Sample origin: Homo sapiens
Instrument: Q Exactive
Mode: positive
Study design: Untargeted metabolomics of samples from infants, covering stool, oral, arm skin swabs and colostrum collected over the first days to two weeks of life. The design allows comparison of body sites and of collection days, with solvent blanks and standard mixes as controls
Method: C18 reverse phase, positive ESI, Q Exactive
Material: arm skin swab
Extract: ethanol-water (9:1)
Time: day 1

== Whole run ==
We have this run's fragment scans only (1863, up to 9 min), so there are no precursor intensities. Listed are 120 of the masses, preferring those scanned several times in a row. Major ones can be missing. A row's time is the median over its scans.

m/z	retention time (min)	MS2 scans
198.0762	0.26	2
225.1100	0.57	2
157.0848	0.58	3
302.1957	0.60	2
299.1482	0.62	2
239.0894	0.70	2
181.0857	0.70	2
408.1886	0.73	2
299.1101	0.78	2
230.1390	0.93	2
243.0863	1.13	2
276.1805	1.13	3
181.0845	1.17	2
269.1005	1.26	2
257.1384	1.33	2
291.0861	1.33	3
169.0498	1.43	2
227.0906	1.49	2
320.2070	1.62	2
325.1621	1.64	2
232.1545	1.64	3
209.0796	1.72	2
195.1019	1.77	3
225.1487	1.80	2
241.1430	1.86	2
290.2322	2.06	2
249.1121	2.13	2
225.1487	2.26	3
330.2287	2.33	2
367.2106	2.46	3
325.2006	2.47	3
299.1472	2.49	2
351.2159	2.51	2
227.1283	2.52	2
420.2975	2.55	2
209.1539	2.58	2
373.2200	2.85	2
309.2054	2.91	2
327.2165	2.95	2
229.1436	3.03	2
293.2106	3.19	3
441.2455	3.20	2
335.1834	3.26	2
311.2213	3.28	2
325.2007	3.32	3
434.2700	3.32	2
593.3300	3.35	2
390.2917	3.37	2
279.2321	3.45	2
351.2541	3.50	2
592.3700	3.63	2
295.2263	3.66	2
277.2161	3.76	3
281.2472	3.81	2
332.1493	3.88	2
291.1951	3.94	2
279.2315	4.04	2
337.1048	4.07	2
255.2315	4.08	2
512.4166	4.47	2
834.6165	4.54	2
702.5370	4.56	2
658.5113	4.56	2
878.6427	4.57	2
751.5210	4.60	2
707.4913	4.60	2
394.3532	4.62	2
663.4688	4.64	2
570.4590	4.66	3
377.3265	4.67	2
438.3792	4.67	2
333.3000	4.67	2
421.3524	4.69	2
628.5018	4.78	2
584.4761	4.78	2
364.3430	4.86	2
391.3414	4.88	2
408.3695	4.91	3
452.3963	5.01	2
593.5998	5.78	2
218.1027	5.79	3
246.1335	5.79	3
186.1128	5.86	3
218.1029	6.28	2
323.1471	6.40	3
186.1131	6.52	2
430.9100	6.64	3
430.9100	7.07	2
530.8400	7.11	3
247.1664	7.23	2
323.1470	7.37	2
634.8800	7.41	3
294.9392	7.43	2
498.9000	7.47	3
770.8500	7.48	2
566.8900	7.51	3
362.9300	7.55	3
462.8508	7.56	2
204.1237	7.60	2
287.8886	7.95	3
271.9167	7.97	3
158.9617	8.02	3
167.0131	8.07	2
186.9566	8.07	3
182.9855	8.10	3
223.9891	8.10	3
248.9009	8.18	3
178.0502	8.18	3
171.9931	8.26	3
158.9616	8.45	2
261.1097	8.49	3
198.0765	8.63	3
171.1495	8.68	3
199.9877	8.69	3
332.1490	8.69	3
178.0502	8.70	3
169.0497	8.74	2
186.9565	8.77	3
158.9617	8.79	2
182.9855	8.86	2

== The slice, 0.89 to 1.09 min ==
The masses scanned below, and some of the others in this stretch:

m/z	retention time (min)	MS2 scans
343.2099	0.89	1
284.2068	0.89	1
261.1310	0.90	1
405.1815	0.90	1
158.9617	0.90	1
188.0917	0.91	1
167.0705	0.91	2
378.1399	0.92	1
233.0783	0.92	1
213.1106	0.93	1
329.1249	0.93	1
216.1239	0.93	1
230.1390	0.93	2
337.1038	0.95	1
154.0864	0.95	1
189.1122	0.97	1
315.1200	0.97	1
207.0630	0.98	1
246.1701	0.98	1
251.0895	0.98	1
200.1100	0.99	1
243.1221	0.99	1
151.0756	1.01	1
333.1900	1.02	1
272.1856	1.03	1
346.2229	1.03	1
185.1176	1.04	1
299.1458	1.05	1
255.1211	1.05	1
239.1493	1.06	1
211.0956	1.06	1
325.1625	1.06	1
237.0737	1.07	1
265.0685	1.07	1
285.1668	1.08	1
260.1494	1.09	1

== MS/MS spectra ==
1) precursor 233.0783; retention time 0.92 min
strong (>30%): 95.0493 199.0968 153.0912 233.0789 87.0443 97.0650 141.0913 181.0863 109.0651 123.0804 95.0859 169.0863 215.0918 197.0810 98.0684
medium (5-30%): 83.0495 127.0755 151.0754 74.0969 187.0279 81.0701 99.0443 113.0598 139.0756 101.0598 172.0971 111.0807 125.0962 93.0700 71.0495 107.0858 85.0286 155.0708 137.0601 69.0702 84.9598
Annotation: Tentative composition C11H14NaO4+. This scan alone may not settle the call. (p = 0.87).
Peaks:
69.0702 C5H9+ (loss of C6H5NaO4)
71.0495 C4H7O+ (loss of C7H7NaO3)
81.0701 C6H9+ (loss of C5H5NaO4)
83.0495 C5H7O+ (loss of C6H7NaO3)
85.0286 C4H5O2+ (loss of C7H9NaO2)
87.0443 C4H7O2+ (loss of C7H7NaO2)
93.0700 C7H9+ (loss of C4H5NaO4)
95.0493 C6H7O+ (loss of C5H7NaO3)
95.0859 C7H11+ (loss of C4H3NaO4)
97.0650 C6H9O+ (loss of C5H5NaO3)
99.0443 C5H7O2+ (loss of C6H7NaO2)
101.0598 C5H9O2+ (loss of C6H5NaO2)
107.0858 C8H11+ (loss of C3H3NaO4)
109.0651 C7H9O+ (loss of C4H5NaO3)
111.0807 C7H11O+ (loss of C4H3NaO3)
113.0598 C6H9O2+ (loss of C5H5NaO2)
125.0962 C8H13O+ (loss of C3HNaO3)
127.0755 C7H11O2+ (loss of C4H3NaO2)
137.0601 C8H9O2+ (loss of C3H5NaO2)
139.0756 C8H11O2+ (loss of C3H3NaO2)
141.0913 C8H13O2+ (loss of C3HNaO2)
151.0754 C9H11O2+ (loss of C2H3NaO2)
153.0912 C9H13O2+ (loss of C2HNaO2)
155.0708 C8H11O3+ (loss of C3H3NaO)
169.0863 C9H13O3+ (loss of C2HNaO)
181.0863 C10H13O3+ (loss of CHNaO)
197.0810 C10H13O4+ (loss of CHNa)
233.0789 precursor

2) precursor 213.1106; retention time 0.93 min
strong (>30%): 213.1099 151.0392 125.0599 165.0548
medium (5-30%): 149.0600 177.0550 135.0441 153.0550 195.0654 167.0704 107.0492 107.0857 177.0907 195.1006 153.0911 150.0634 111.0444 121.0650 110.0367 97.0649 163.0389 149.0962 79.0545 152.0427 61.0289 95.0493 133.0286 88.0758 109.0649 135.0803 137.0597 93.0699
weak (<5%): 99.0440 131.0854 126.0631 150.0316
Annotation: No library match. Formula: undetermined. Losses from the precursor: H2O to 195.1006, 2 H2O to 177.0907. Fragments with one fitting formula: 107.0857 C8H11+, 93.0699 C7H9+, 88.0758 C4H10NO+, 79.0545 C6H7+, 61.0289 C2H5O2+.

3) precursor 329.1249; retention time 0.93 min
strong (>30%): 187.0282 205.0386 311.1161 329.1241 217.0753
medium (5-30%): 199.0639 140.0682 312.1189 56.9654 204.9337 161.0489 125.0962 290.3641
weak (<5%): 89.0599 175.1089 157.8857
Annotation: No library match. Tentative formulas, best first: C16H17N4O4+ 0.55. If right, neutral C16H16N4O4, [M+H]+. If C16H17N4O4+: fragments: 311.1161 C16H15N4O3+, 217.0753 C15H9N2+, 125.0962 C8H13O+. Losses from the precursor: H2O to 311.1161.

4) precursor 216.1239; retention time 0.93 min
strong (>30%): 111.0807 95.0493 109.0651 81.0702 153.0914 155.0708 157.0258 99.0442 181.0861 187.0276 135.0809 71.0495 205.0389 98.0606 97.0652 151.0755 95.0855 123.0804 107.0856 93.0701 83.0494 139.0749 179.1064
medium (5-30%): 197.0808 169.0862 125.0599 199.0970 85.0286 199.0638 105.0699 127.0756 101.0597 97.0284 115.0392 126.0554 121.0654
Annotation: Tentative composition C10H18NO4+. (p = 0.81).
Peaks:
71.0495 C4H7O+ (loss of C6H11NO3)
81.0702 C6H9+ (loss of C4H9NO4)
83.0494 C5H7O+ (loss of C5H11NO3)
85.0286 C4H5O2+ (loss of C6H13NO2)
93.0701 C7H9+ (loss of C3H9NO4)
95.0493 C6H7O+ (loss of C4H11NO3)
95.0855 C7H11+ (loss of C3H7NO4)
97.0284 C5H5O2+ (loss of C5H13NO2)
97.0652 C6H9O+ (loss of C4H9NO3)
99.0442 C5H7O2+ (loss of C5H11NO2)
101.0597 C5H9O2+ (loss of C5H9NO2)
105.0699 C8H9+
107.0856 C8H11+ (loss of C2H7NO4)
109.0651 C7H9O+ (loss of C3H9NO3)
111.0807 C7H11O+ (loss of C3H7NO3)
115.0392 C5H7O3+ (loss of C5H11NO)
121.0654 C8H9O+
125.0599 C7H9O2+ (loss of C3H9NO2)
127.0756 C7H11O2+ (loss of C3H7NO2)
135.0809 C9H11O+
139.0749 C8H11O2+ (loss of C2H7NO2)
151.0755 C9H11O2+
153.0914 C9H13O2+ (loss of CH5NO2)
155.0708 C8H11O3+ (loss of C2H7NO)
169.0862 C9H13O3+ (loss of CH5NO)
181.0861 C10H13O3+ (loss of H2O + NH3)
199.0970 C10H15O4+ (loss of NH3)

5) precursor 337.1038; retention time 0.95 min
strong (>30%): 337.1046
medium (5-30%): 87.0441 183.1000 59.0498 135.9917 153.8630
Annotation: Tentative composition C18H18NaO5+. This scan alone may not settle the call.

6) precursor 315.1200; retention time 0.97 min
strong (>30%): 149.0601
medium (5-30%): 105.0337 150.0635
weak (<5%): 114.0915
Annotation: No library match. Tentative formulas, best first: C13H19N2O7+ 0.12.

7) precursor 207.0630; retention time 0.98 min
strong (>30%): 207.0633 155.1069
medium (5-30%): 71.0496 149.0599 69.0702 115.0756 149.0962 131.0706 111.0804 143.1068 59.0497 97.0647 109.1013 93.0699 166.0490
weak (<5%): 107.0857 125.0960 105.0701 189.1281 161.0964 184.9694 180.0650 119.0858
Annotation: Tentative composition C9H12NaO4+.

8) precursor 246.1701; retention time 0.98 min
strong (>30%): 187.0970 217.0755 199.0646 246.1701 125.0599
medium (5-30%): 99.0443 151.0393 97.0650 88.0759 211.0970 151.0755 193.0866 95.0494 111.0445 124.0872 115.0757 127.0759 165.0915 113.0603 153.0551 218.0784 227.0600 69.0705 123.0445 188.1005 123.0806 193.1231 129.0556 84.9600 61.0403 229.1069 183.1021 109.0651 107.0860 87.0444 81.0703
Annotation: Ion C12H24NO4+, likely [M]+ of C12H24NO4; structure open. (p = 0.76).
Ranked candidates for C12H24NO4 [M]+:
2-(6-carboxyhexanoyloxy)ethyl-trimethylazanium, C[N+](C)(C)CCOC(=O)CCCCCC(=O)O (in silico), p=0.12
not listed, p=0.88
Peaks:
69.0705 C5H9+ (loss of C7H15NO4)
81.0703 C6H9+ (loss of C6H15NO4)
87.0444 C4H7O2+ (loss of C8H17NO2)
88.0759 C4H10NO+ (loss of C8H14O3)
95.0494 C6H7O+
97.0650 C6H9O+ (loss of C6H15NO3)
99.0443 C5H7O2+ (loss of C7H17NO2)
107.0860 C8H11+
109.0651 C7H9O+
111.0445 C6H7O2+
113.0603 C6H9O2+ (loss of C6H15NO2)
115.0757 C6H11O2+ (loss of C6H13NO2)
123.0445 C7H7O2+
125.0599 C7H9O2+
127.0759 C7H11O2+ (loss of C5H13NO2)
129.0556 C6H9O3+ (loss of C6H15NO)
151.0755 C9H11O2+
165.0915 C10H13O2+
183.1021 C10H15O3+
187.0970 C9H15O4+ (loss of C3H9N)
193.1231 C12H17O2+ (loss of 2 H2O + NH3)
246.1701 precursor

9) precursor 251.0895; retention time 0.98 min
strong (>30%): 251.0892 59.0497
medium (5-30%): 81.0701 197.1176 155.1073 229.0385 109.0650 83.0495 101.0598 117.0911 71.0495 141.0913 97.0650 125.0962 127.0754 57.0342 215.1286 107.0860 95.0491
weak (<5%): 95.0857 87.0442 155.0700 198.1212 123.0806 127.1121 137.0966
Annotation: Tentative composition C11H16NaO5+. (p = 0.61).
Peaks:
57.0342 C3H5O+ (loss of C8H11NaO4)
59.0497 C3H7O+ (loss of C8H9NaO4)
71.0495 C4H7O+ (loss of C7H9NaO4)
81.0701 C6H9+ (loss of C5H7NaO5)
83.0495 C5H7O+ (loss of C6H9NaO4)
87.0442 C4H7O2+ (loss of C7H9NaO3)
95.0491 C6H7O+ (loss of C5H9NaO4)
95.0857 C7H11+ (loss of C4H5NaO5)
97.0650 C6H9O+ (loss of C5H7NaO4)
101.0598 C5H9O2+ (loss of C6H7NaO3)
107.0860 C8H11+ (loss of C3H5NaO5)
109.0650 C7H9O+ (loss of C4H7NaO4)
117.0911 C6H13O2+ (loss of C5H3NaO3)
125.0962 C8H13O+ (loss of C3H3NaO4)
127.0754 C7H11O2+ (loss of C4H5NaO3)
127.1121 C8H15O+ (loss of C3HNaO4)
137.0966 C9H13O+ (loss of C2H3NaO4)
141.0913 C8H13O2+ (loss of C3H3NaO3)
155.0700 C8H11O3+ (loss of C3H5NaO2)
155.1073 C9H15O2+ (loss of C2HNaO3)
251.0892 precursor

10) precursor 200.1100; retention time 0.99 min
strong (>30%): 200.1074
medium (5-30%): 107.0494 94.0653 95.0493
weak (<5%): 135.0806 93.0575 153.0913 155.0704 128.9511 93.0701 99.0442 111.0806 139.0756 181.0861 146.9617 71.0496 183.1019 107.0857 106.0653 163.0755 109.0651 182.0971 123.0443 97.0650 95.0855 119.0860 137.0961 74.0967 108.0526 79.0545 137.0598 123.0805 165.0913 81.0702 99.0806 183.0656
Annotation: Ion C13H14NO+, likely [M+H]+ of C13H13NO; structure open. (p = 0.73).
Peaks:
71.0496 C4H7O+ (loss of C9H7N)
79.0545 C6H7+ (loss of C7H7NO)
81.0702 C6H9+ (loss of C7H5NO)
93.0575 C6H7N+•
93.0701 C7H9+ (loss of C6H5NO)
94.0653 C6H8N+ (loss of C7H6O)
95.0493 C6H7O+ (loss of C7H7N)
95.0855 C7H11+ (loss of C6H3NO)
97.0650 C6H9O+ (loss of C7H5N)
106.0653 C7H8N+ (loss of C6H6O)
107.0494 C7H7O+ (loss of C6H7N)
107.0857 C8H11+ (loss of C5H3NO)
109.0651 C7H9O+ (loss of C6H5N)
111.0806 C7H11O+ (loss of C6H3N)
119.0860 C9H11+ (loss of C4H3NO)
135.0806 C9H11O+ (loss of C4H3N)
182.0971 C13H12N+ (loss of H2O)
200.1074 precursor

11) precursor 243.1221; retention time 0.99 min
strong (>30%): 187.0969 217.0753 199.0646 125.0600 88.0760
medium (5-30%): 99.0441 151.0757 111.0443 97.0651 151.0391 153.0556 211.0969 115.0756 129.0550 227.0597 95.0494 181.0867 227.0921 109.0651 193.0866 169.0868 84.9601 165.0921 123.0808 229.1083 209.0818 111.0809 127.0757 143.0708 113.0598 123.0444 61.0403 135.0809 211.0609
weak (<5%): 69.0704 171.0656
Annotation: Tentative composition C12H19O5+. This scan alone may not settle the call. (p = 0.80).
Peaks:
69.0704 C5H9+ (loss of C7H10O5)
95.0494 C6H7O+ (loss of C6H12O4)
97.0651 C6H9O+ (loss of C6H10O4)
99.0441 C5H7O2+ (loss of C7H12O3)
109.0651 C7H9O+ (loss of C5H10O4)
111.0443 C6H7O2+ (loss of C6H12O3)
111.0809 C7H11O+ (loss of C5H8O4)
113.0598 C6H9O2+ (loss of C6H10O3)
115.0756 C6H11O2+ (loss of C6H8O3)
123.0444 C7H7O2+ (loss of C5H12O3)
125.0600 C7H9O2+ (loss of C5H10O3)
127.0757 C7H11O2+ (loss of C5H8O3)
129.0550 C6H9O3+ (loss of C6H10O2)
135.0809 C9H11O+ (loss of C3H8O4)
143.0708 C7H11O3+ (loss of C5H8O2)
151.0757 C9H11O2+ (loss of C3H8O3)
153.0556 C8H9O3+ (loss of C4H10O2)
165.0921 C10H13O2+ (loss of C2H6O3)
169.0868 C9H13O3+ (loss of C3H6O2)
171.0656 C8H11O4+ (loss of C4H8O)
181.0867 C10H13O3+ (loss of C2H6O2)
187.0969 C9H15O4+ (loss of C3H4O)
193.0866 C11H13O3+
209.0818 C11H13O4+
211.0969 C11H15O4+ (loss of CH4O)
227.0921 C11H15O5+ (loss of CH4)
229.1083 C11H17O5+ (loss of CH2)

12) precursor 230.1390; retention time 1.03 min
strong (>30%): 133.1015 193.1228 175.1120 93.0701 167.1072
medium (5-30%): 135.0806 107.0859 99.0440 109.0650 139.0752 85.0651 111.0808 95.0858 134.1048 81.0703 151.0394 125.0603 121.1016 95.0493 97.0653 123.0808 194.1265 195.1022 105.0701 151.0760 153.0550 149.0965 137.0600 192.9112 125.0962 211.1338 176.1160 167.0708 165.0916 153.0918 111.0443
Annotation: Ion C11H20NO4+, likely [M+NH4]+ of C11H16O4; structure open. (p = 0.96).
Peaks:
81.0703 C6H9+ (loss of C5H11NO4)
85.0651 C5H9O+ (loss of C6H11NO3)
93.0701 C7H9+ (loss of C4H11NO4)
95.0493 C6H7O+ (loss of C5H13NO3)
95.0858 C7H11+ (loss of C4H9NO4)
97.0653 C6H9O+ (loss of C5H11NO3)
99.0440 C5H7O2+ (loss of C6H13NO2)
105.0701 C8H9+
107.0859 C8H11+ (loss of C3H9NO4)
109.0650 C7H9O+ (loss of C4H11NO3)
111.0443 C6H7O2+ (loss of C5H13NO2)
111.0808 C7H11O+ (loss of C4H9NO3)
121.1016 C9H13+ (loss of C2H7NO4)
125.0603 C7H9O2+ (loss of C4H11NO2)
125.0962 C8H13O+ (loss of C3H7NO3)
133.1015 C10H13+
135.0806 C9H11O+
137.0600 C8H9O2+
139.0752 C8H11O2+ (loss of C3H9NO2)
149.0965 C10H13O+
151.0760 C9H11O2+
153.0550 C8H9O3+
153.0918 C9H13O2+ (loss of C2H7NO2)
165.0916 C10H13O2+
167.0708 C9H11O3+
167.1072 C10H15O2+ (loss of CH5NO2)
195.1022 C11H15O3+ (loss of H2O + NH3)

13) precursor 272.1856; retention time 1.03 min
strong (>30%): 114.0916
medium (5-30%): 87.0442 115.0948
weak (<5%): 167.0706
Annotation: Ion C14H26NO4+, likely [M+H]+ of C14H25NO4; structure open. This scan alone may not settle the call. (p = 0.79).
Peaks:
87.0442 C4H7O2+ (loss of C10H19NO2)
114.0916 C6H12NO+ (loss of C8H14O3)

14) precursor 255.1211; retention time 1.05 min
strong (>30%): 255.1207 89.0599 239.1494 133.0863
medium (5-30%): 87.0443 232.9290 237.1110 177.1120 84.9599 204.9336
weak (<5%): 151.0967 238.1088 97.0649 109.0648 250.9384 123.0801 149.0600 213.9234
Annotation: Tentative composition C11H20NaO5+. This scan alone may not settle the call. (p = 0.62).
Peaks:
87.0443 C4H7O2+ (loss of C7H13NaO3)
89.0599 C4H9O2+ (loss of C7H11NaO3)
97.0649 C6H9O+ (loss of C5H11NaO4)
109.0648 C7H9O+
133.0863 C6H13O3+ (loss of C5H7NaO2)
149.0600 C9H9O2+
151.0967 C6H15O4+ (loss of C5H5NaO)
177.1120 C8H17O4+ (loss of C3H3NaO)
237.1110 C11H18NaO4+ (loss of H2O)
255.1207 precursor

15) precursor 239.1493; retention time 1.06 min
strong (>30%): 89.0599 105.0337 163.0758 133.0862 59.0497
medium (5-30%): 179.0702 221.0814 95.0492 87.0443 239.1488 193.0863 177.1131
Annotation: [M+H]+ of C10H22O6; probably pentaethylene glycol, OCCOCCOCCOCCOCCO or a near isomer. (p = 0.78).
Ranked candidates for C10H22O6 [M+H]+:
pentaethylene glycol, OCCOCCOCCOCCOCCO, p=0.47
not listed, p=0.53
Peaks:
59.0497 C3H7O+ (loss of C7H16O5)
87.0443 C4H7O2+
89.0599 C4H9O2+ (loss of C6H14O4)
95.0492 C6H7O+
105.0337 C7H5O+
133.0862 C6H13O3+ (loss of C4H10O3)
177.1131 C8H17O4+ (loss of C2H6O2)
239.1488 precursor

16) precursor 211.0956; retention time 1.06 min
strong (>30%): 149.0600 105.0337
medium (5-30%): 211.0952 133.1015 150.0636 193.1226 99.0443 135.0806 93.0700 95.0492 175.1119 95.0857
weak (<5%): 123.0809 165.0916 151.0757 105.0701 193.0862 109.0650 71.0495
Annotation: Tentatively 2-(2-Hydroxyethoxy)ethyl benzoate, O=C(OCCOCCO)c1ccccc1 or a related isomer (C11H14O4, [M+H]+). (p = 0.52). Class: Benzene and substituted derivatives.
Ranked candidates for C11H14O4 [M+H]+:
2-(2-Hydroxyethoxy)ethyl benzoate, O=C(OCCOCCO)c1ccccc1, p=0.41
not listed, p=0.59
Peaks:
71.0495 C4H7O+ (loss of C7H8O3)
93.0700 C7H9+ (loss of C4H6O4)
95.0492 C6H7O+ (loss of C5H8O3)
95.0857 C7H11+ (loss of C4H4O4)
99.0443 C5H7O2+ (loss of C6H8O2)
105.0337 C7H5O+ (loss of C4H10O3)
105.0701 C8H9+ (loss of C3H6O4)
109.0650 C7H9O+ (loss of C4H6O3)
133.1015 C10H13+ (loss of CH2O4)
135.0806 C9H11O+ (loss of C2H4O3)
149.0600 C9H9O2+ (loss of C2H6O2)
151.0757 C9H11O2+ (loss of C2H4O2)
165.0916 C10H13O2+ (loss of CH2O2)
193.0862 C11H13O3+ (loss of H2O)
211.0952 precursor

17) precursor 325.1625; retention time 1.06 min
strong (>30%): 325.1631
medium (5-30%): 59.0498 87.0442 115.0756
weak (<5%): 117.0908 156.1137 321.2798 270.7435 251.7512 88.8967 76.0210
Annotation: Tentative composition C15H26NaO6+. This scan alone may not settle the call. (p = 0.80).
Peaks:
59.0498 C3H7O+
87.0442 C4H7O2+
115.0756 C6H11O2+
117.0908 C6H13O2+
325.1631 precursor

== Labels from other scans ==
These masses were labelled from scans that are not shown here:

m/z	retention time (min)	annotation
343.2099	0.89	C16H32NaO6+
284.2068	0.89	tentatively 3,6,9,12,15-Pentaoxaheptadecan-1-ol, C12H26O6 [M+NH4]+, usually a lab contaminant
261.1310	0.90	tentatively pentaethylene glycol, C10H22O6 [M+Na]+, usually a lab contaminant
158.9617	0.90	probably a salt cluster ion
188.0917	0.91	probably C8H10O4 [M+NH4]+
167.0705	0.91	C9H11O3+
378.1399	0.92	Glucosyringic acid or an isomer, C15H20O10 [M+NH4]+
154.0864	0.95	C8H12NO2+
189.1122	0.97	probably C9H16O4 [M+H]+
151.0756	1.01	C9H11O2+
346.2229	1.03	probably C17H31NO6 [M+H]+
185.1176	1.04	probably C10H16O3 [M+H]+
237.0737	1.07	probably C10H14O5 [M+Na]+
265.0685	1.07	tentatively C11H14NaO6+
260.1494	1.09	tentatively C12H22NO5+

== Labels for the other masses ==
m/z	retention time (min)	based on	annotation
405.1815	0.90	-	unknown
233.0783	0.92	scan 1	tentatively C11H14NaO4+
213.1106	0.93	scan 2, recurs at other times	unknown (perhaps background, or a peak's tail)
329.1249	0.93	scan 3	unknown
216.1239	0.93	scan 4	tentatively C10H18NO4+
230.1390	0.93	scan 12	probably C11H16O4 [M+NH4]+
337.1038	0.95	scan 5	tentatively C18H18NaO5+
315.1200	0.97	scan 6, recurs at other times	unknown (perhaps background, or a peak's tail)
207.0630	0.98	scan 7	tentatively C9H12NaO4+
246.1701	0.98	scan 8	probably C12H24NO4 [M]+
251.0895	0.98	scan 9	tentatively C11H16NaO5+
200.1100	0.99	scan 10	probably C13H13NO [M+H]+
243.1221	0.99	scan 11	tentatively C12H19O5+
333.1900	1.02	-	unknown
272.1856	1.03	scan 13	probably C14H25NO4 [M+H]+
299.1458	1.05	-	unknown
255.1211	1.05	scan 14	tentatively C11H20NaO5+
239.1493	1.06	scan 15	likely pentaethylene glycol or an isomer, C10H22O6 [M+H]+, usually a lab contaminant
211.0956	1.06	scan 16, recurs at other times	tentatively 2-(2-Hydroxyethoxy)ethyl benzoate or an isomer, C11H14O4 [M+H]+, usually a lab contaminant (perhaps background, or a peak's tail)
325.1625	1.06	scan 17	tentatively C15H26NaO6+
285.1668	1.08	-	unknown